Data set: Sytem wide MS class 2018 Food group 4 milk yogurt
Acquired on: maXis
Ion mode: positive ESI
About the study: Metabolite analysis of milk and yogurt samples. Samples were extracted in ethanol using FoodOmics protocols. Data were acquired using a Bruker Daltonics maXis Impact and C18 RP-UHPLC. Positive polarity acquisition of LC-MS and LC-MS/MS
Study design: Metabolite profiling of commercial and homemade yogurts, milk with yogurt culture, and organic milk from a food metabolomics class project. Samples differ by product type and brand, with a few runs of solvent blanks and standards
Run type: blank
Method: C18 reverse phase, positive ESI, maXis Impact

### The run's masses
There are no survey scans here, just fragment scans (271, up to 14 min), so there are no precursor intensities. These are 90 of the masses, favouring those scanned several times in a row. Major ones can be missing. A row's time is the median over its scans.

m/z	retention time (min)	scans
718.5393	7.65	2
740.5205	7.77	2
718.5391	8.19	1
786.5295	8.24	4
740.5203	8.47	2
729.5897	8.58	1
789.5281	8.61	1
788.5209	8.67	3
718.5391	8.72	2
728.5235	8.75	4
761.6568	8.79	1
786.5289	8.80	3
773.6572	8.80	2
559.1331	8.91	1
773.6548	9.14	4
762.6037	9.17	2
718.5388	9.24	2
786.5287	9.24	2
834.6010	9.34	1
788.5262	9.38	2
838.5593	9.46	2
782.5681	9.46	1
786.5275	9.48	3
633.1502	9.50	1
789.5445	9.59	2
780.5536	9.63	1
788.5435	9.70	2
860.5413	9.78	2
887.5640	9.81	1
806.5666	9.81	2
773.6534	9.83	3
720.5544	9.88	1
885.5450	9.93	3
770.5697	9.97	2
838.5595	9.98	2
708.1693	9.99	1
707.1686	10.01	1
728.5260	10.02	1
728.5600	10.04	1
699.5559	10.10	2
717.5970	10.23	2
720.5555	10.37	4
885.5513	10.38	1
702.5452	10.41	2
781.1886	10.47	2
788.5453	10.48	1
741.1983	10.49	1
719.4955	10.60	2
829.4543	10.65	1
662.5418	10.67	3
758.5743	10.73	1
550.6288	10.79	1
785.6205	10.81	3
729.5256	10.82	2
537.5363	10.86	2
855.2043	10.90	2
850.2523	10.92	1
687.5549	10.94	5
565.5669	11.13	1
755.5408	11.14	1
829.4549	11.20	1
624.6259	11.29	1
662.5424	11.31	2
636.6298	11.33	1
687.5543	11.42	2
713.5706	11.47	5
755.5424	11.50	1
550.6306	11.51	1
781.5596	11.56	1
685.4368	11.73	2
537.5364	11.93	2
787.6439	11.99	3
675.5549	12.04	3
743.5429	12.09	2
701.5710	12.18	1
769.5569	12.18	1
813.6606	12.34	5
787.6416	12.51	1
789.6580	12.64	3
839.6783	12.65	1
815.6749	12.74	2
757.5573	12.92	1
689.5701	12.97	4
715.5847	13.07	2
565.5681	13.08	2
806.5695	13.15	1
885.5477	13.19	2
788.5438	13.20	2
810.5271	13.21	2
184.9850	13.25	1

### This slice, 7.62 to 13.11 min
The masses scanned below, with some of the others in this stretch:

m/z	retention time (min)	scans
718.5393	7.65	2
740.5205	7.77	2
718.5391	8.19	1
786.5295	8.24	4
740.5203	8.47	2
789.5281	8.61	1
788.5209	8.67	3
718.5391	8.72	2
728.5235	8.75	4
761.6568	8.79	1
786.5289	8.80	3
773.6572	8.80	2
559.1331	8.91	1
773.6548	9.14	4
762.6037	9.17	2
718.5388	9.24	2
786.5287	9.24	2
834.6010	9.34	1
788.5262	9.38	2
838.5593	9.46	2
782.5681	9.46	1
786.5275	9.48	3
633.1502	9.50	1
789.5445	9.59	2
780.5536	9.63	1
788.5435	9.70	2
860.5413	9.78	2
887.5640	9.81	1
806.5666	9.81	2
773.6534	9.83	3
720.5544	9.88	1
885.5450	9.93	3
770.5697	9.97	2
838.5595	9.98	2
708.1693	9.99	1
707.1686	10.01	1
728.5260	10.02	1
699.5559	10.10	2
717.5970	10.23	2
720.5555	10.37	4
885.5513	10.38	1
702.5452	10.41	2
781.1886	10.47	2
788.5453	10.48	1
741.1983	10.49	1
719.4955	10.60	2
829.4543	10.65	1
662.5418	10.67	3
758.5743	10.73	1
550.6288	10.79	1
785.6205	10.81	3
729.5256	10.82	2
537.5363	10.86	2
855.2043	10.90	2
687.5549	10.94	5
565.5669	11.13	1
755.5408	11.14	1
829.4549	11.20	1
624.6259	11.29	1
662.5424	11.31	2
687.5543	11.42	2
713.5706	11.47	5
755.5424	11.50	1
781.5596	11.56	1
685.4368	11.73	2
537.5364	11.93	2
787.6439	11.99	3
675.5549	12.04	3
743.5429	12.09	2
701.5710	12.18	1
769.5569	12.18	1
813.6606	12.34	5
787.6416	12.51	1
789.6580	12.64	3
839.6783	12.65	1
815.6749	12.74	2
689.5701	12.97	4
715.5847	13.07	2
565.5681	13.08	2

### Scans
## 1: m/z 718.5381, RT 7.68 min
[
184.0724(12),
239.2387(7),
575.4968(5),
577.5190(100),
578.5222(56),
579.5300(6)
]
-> Composition C39H77NO8P+; not identified further.
Assigned peaks: 577.5190: C37H69O4+ | 578.5222: C33H73NO4P+ | 579.5300: C37H71O4+

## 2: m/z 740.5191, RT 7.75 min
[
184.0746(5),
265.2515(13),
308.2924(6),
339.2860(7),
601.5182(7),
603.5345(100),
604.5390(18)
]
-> Likely the lipid PE 34:1 (C39H76NO8P, [M+Na]+). Another ion of the same compound would help confirm this.
Assigned peaks: 265.2515: C18H33O+ | 339.2860: C19H40NaO3+

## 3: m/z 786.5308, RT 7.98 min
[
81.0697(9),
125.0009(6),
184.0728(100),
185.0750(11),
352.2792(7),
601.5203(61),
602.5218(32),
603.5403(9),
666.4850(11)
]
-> phosphatidylserine; PS 36:3; C42H76NO10P; [M+H]+.
Assigned peaks: 81.0697: C6H9+ | 602.5218: C39H70O4+• | 666.4850: C38H69NO6P+

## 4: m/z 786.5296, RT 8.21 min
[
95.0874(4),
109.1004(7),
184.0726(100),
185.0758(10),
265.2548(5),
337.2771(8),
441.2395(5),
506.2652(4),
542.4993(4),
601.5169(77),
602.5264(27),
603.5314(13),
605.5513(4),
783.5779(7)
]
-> PS 36:3, C42H76NO10P, [M+H]+; phosphatidylserine by its class-specific fragments.
Assigned peaks: 109.1004: C8H13+ | 441.2395: C23H38O6P+ | 601.5169: C39H69O4+ | 602.5264: C35H73NO4P+

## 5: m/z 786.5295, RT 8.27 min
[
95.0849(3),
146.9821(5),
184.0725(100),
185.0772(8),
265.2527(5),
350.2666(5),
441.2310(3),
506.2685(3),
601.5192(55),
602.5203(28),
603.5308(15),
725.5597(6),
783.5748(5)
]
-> [M+H]+ of PS 36:3, C42H76NO10P.
Assigned peaks: 265.2527: C18H33O+ | 350.2666: C21H36NO3+ | 601.5192: C39H69O4+ | 603.5308: C39H71O4+

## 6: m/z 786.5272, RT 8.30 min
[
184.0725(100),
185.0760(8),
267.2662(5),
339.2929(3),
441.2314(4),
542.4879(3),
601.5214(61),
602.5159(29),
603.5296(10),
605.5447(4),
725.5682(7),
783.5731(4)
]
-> Lipid: PS 36:3 (C42H76NO10P, [M+H]+).
Assigned peaks: 267.2662: C18H35O+ | 603.5296: C39H71O4+

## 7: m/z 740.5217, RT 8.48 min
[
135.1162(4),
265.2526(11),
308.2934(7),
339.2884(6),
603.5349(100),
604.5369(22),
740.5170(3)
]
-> Ion formula probably C41H75NO8P+. This scan alone may not settle the call.
Assigned peaks: 135.1162: C10H15+ | 265.2526: C18H33O+ | 308.2934: C20H38NO+ | 339.2884: C21H39O3+ | 603.5349: C39H71O4+ | 740.5170: C41H75NO8P+ (precursor)

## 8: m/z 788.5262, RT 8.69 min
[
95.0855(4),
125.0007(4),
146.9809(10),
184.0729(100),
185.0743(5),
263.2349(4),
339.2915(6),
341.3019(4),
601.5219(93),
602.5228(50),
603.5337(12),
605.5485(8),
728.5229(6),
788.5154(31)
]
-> Likely the lipid PS 36:3 (C42H76NO10P, [M+H]+). What was isolated is the M+2 isotope of that ion.

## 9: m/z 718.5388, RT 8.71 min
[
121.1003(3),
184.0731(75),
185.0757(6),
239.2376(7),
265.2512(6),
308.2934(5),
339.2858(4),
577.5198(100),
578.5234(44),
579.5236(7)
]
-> Composition C39H77NO8P+; not identified further.
Assigned peaks: 265.2512: C18H33O+ | 308.2934: C20H38NO+

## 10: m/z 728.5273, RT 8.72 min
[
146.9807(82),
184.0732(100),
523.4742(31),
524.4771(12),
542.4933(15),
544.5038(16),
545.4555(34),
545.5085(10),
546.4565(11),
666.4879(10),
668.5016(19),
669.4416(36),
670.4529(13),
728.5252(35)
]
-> Ion C40H75NO8P+, likely [M+H]+ of C40H74NO8P; structure open. Likely class: Glycerophospholipids.
Assigned peaks: 523.4742: C36H61NO+• | 542.4933: C36H64NO2+ | 545.4555: C35H61O4+ | 668.5016: C38H71NO6P+ loss of C2H4O2 | 670.4529: C37H67O8P+• | 728.5252: C40H75NO8P+ (precursor)

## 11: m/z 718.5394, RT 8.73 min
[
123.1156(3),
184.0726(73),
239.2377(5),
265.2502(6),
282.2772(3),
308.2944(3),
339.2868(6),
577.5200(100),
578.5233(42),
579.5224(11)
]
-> Composition C39H77NO8P+; not identified further.
Assigned peaks: 339.2868: C21H39O3+

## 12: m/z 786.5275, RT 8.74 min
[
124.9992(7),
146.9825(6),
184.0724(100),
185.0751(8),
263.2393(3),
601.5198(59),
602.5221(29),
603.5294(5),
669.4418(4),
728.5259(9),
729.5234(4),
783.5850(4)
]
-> [M+H]+ of PS 36:3, C42H76NO10P.
Assigned peaks: 124.9992: C2H6O4P+

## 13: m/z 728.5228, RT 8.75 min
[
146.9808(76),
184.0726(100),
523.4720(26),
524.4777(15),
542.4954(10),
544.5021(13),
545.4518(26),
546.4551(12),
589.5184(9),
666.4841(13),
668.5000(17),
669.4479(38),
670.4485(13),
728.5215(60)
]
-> Ion formula probably C38H76NNaO8P+.
Assigned peaks: 146.9808: C2H5NaO4P+ | 523.4720: C33H63O4+ | 544.5021: C34H67NNaO2+ | 668.5000: C38H71NO6P+ | 728.5215: C38H76NNaO8P+ (precursor)

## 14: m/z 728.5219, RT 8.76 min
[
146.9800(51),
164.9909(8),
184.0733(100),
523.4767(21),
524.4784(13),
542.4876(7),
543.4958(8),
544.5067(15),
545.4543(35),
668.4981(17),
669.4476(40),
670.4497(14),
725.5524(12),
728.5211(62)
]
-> Ion formula probably C38H76NNaO8P+.
Assigned peaks: 164.9909: C2H7NaO5P+ | 542.4876: C34H65NNaO2+ | 543.4958: C33H67O5+ | 728.5211: C38H76NNaO8P+ (precursor)

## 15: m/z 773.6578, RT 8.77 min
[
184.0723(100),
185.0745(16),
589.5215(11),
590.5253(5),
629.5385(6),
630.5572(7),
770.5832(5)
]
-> SM 39:1;O2, C44H89N2O6P, [M+H]+; sphingomyelin by its class-specific fragments.
Assigned peaks: 630.5572: C37H77NO4P+

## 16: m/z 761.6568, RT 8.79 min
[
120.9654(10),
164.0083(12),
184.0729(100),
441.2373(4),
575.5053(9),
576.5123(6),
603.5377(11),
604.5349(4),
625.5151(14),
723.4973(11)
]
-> Lipid: SM 38:0;O2 (C43H89N2O6P, [M+H]+).

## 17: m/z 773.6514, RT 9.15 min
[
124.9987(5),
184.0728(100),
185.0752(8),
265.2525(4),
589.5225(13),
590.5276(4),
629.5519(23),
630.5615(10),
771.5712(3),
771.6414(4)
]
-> Level 3: SM 39:1;O2 | C44H89N2O6P | [M+H]+.
Assigned peaks: 265.2525: C18H33O+

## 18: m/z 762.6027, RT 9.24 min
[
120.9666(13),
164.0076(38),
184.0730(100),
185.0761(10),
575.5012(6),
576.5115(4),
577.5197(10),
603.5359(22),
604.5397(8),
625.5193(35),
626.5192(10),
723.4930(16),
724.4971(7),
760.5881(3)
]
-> Lipid: PC 34:0 (C42H84NO8P, [M+H]+).
Assigned peaks: 576.5115: C33H71NO4P+ | 625.5193: C41H69O4+

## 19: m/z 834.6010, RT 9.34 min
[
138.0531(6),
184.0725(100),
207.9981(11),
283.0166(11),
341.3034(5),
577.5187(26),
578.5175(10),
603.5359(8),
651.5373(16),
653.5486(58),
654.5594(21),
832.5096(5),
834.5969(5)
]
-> Fragments are those of a phosphatidylcholine. Mass fits PC 40:6, C48H84NO8P, as [M+H]+.
Assigned peaks: 341.3034: C21H41O3+ | 577.5187: C37H69O4+ | 651.5373: C46H69NO+• | 654.5594: C46H72NO+ | 834.5969: C48H85NO8P+ (precursor)

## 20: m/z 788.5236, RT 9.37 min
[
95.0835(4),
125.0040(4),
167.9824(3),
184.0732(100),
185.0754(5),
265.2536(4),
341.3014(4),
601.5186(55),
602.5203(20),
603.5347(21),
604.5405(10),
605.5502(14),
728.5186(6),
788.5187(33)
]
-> Ion formula probably C45H75NO8P+. This spectrum alone may not be enough to confirm it.
Assigned peaks: 601.5186: C39H69O4+ | 788.5187: C45H75NO8P+ (precursor)

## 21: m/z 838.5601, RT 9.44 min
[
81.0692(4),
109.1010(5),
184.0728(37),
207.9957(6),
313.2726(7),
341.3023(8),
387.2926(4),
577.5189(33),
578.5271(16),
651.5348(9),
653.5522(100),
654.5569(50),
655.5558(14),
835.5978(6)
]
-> Level 3: PS 40:5 | C46H80NO10P | [M+H]+.
Assigned peaks: 81.0692: C6H9+ | 109.1010: C8H13+ | 313.2726: C19H37O3+ | 341.3023: C21H41O3+ | 577.5189: C37H69O4+ | 651.5348: C43H71O4+ | 654.5569: C39H77NO4P+

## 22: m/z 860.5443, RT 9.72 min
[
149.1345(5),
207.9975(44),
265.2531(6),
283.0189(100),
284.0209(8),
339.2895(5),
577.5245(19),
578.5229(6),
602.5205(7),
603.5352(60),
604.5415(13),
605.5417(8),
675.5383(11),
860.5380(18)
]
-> Ion formula probably C46H80NNaO10P+. Another ion of the same compound would help confirm this.
Assigned peaks: 207.9975: C3H8NNaO6P+ | 339.2895: C21H39O3+ | 860.5380: C46H80NNaO10P+ (precursor)

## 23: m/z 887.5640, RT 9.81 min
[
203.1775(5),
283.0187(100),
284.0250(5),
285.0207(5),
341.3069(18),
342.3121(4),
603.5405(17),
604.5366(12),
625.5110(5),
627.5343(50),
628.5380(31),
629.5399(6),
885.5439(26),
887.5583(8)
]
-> Ion formula probably C47H84O13P+. Another ion of the same compound would help confirm this.

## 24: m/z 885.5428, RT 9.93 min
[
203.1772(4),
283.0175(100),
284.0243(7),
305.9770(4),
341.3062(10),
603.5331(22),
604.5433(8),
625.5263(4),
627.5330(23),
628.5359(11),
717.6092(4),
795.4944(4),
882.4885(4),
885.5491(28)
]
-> [M+Na]+ of PI 36:2, C45H83O13P.
Assigned peaks: 283.0175: C6H13NaO9P+ | 603.5331: C39H71O4+ | 885.5491: C45H83NaO13P+ (precursor)

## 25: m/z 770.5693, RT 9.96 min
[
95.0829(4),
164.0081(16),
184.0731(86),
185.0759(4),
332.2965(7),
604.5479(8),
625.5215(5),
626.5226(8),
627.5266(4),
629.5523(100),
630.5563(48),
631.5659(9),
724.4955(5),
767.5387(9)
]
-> Composition C43H81NO8P+; not identified further. Likely class: Glycerophospholipids. This scan alone may not settle the call.
Assigned peaks: 626.5226: C37H73NO4P+ | 631.5659: C41H75O4+

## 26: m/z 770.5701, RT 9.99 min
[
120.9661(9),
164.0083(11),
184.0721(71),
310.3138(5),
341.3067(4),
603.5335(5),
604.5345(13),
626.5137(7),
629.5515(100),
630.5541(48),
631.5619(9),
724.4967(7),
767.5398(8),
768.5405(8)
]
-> Composition C43H81NO8P+; not identified further.
Assigned peaks: 603.5335: C39H71O4+ | 626.5137: C40H68NO4+ | 631.5619: C41H75O4+

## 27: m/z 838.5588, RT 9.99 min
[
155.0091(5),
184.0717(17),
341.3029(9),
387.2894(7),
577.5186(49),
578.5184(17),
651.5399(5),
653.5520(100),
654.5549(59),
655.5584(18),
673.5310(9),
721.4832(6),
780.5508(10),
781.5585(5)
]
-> Lipid: PS 40:5 (C46H80NO10P, [M+H]+). Sum composition; the individual chains are not resolved.
Assigned peaks: 155.0091: C3H8O5P+ | 341.3029: C21H41O3+ | 387.2894: C25H39O3+ | 577.5186: C37H69O4+ | 654.5549: C39H77NO4P+ | 673.5310: C42H74O4P+ | 780.5508: C44H79NO8P+ loss of C2H2O2

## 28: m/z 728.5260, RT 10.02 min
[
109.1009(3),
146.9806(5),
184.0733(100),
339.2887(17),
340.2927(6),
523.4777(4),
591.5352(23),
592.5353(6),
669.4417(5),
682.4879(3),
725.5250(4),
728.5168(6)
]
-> Ion C40H75NO8P+, likely [M+H]+ of C40H74NO8P; structure open. Likely class: Glycerophospholipids.
Assigned peaks: 339.2887: C21H39O3+ | 591.5352: C38H71O4+ | 728.5168: C40H75NO8P+ (precursor)

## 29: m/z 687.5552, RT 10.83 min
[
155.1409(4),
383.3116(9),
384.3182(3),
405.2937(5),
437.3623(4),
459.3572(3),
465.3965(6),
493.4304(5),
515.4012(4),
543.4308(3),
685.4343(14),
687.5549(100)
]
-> Ion formula probably C41H76NaO6+. This scan alone may not settle the call.

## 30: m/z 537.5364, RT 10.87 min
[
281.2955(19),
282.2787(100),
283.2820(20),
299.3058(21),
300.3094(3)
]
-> [M+H]+ of C34H68N2O2; a weak lead is N-[2-(hexadecanoylamino)ethyl]hexadecanamide, CCCCCCCCCCCCCCCC(=O)NCCNC(=O)CCCCCCCCCCCCCCC or something close to it.
Assigned peaks: 282.2787: C18H36NO+ | 299.3058: C18H39N2O+

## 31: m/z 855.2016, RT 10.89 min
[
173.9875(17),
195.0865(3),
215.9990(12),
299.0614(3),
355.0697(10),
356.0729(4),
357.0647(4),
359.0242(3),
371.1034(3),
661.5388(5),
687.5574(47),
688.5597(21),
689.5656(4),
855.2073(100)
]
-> Reads as siloxane background ion. This scan alone may not settle the call.

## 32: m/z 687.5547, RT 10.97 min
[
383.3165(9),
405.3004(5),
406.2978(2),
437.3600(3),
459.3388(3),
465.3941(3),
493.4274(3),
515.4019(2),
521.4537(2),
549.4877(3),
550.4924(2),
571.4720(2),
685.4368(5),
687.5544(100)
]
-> Composition C41H76NaO6+; not identified further. This scan alone may not settle the call.

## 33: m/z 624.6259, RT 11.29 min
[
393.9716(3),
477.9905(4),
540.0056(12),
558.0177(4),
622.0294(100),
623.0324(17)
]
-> Ion formula probably C40H82NO3+. Much of the strong signal is not assigned to this ion.

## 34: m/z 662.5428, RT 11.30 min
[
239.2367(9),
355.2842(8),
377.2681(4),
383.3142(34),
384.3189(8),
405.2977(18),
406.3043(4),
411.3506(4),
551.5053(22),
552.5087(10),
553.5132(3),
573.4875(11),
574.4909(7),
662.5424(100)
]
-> No formula scored well. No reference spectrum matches.

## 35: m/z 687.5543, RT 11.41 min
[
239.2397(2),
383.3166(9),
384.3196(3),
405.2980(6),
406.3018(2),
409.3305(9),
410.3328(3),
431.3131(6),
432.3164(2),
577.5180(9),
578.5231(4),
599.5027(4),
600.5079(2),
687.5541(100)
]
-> Composition C41H76NaO6+; not identified further.
Assigned peaks: 405.2980: C25H41O4+ | 409.3305: C25H45O4+ | 431.3131: C25H44NaO4+ | 577.5180: C37H69O4+ | 599.5027: C39H67O4+ | 687.5541: C41H76NaO6+ (precursor)

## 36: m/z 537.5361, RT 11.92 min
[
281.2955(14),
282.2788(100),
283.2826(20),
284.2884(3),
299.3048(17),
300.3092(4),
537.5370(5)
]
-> [M+H]+ of C34H68N2O2; a weak lead is N-[2-(hexadecanoylamino)ethyl]hexadecanamide, CCCCCCCCCCCCCCCC(=O)NCCNC(=O)CCCCCCCCCCCCCCC or something close to it.
Assigned peaks: 282.2788: C18H36NO+ | 299.3048: C18H39N2O+ | 537.5370: C34H69N2O2+ (precursor)

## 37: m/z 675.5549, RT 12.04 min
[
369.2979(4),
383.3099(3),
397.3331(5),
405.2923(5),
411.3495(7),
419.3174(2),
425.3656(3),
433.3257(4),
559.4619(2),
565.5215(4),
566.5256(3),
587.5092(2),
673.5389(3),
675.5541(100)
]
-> Composition C40H76NaO6+; not identified further. This scan alone may not settle the call.

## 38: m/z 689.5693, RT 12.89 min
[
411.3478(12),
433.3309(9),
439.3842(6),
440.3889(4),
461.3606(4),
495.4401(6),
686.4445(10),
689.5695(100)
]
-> Composition C41H78NaO6+; not identified further.

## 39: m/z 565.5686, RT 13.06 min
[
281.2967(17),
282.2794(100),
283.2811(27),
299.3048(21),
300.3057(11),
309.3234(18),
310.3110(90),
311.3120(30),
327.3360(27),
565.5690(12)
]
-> Ion formula probably C36H73N2O2+. This spectrum alone may not be enough to confirm it.

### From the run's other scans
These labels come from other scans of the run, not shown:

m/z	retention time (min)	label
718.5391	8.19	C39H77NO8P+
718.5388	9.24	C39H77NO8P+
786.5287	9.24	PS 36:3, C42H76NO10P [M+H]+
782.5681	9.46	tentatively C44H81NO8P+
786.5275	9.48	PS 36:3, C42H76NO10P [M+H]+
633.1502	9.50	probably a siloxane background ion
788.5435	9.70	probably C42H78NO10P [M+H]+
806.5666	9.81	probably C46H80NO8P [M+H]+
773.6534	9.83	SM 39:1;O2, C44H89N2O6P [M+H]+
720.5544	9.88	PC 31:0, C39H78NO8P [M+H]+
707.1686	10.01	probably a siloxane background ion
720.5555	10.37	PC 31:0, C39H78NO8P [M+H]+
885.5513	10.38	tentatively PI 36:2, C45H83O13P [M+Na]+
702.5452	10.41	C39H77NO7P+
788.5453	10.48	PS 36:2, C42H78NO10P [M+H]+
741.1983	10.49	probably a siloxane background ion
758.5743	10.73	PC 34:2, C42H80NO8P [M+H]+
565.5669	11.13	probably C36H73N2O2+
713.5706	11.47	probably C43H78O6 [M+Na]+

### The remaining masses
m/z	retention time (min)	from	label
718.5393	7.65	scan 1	C39H77NO8P+
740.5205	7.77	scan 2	likely PE 34:1, C39H76NO8P [M+Na]+
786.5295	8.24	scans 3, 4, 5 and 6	PS 36:3, C42H76NO10P [M+H]+
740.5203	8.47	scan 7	tentatively C41H75NO8P+
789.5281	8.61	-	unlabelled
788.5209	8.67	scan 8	perhaps an isotope peak of C42H77NO10P+
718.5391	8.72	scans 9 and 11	C39H77NO8P+
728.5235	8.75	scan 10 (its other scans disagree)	probably C40H74NO8P [M+H]+
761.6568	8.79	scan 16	SM 38:0;O2, C43H89N2O6P [M+H]+
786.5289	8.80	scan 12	PS 36:3, C42H76NO10P [M+H]+
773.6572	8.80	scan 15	SM 39:1;O2, C44H89N2O6P [M+H]+
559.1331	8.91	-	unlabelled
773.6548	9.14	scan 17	SM 39:1;O2, C44H89N2O6P [M+H]+
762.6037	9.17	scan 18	PC 34:0, C42H84NO8P [M+H]+
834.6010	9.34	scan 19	PC 40:6, C48H84NO8P [M+H]+
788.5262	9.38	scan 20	tentatively C45H75NO8P+
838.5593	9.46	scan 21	PS 40:5, C46H80NO10P [M+H]+
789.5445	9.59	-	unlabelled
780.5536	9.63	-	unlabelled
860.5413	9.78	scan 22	tentatively C46H80NNaO10P+
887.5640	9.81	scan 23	tentatively C47H84O13P+
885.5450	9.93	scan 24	PI 36:2, C45H83O13P [M+Na]+
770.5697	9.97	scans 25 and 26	probably C43H81NO8P+
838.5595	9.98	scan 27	PS 40:5, C46H80NO10P [M+H]+
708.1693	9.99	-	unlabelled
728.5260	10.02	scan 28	probably C40H74NO8P [M+H]+
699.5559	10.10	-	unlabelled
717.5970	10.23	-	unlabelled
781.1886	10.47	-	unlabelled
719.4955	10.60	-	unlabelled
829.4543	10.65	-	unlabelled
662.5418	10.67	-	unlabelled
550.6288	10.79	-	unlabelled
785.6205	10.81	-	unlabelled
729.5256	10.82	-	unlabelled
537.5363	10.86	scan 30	tentatively N-[2-(hexadecanoylamino)ethyl]hexadecanamide or an isomer, C34H68N2O2 [M+H]+, usually a lab contaminant
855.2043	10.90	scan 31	probably a siloxane background ion
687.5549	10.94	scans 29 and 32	tentatively C41H76NaO6+
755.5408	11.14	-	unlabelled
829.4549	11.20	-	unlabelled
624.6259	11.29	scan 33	tentatively C40H82NO3+ (the spectrum may be mixed)
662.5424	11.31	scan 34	unlabelled
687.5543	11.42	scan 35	C41H76NaO6+
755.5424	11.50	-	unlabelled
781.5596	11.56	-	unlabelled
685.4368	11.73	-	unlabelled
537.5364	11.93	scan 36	tentatively N-[2-(hexadecanoylamino)ethyl]hexadecanamide or an isomer, C34H68N2O2 [M+H]+, usually a lab contaminant
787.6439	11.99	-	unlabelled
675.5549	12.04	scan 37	probably C40H76NaO6+
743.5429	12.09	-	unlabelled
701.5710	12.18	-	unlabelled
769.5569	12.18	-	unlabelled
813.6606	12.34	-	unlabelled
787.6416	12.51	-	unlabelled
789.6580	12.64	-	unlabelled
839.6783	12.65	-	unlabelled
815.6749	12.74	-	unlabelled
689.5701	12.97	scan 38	probably C41H78NaO6+
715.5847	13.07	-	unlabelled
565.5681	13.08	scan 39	tentatively C36H73N2O2+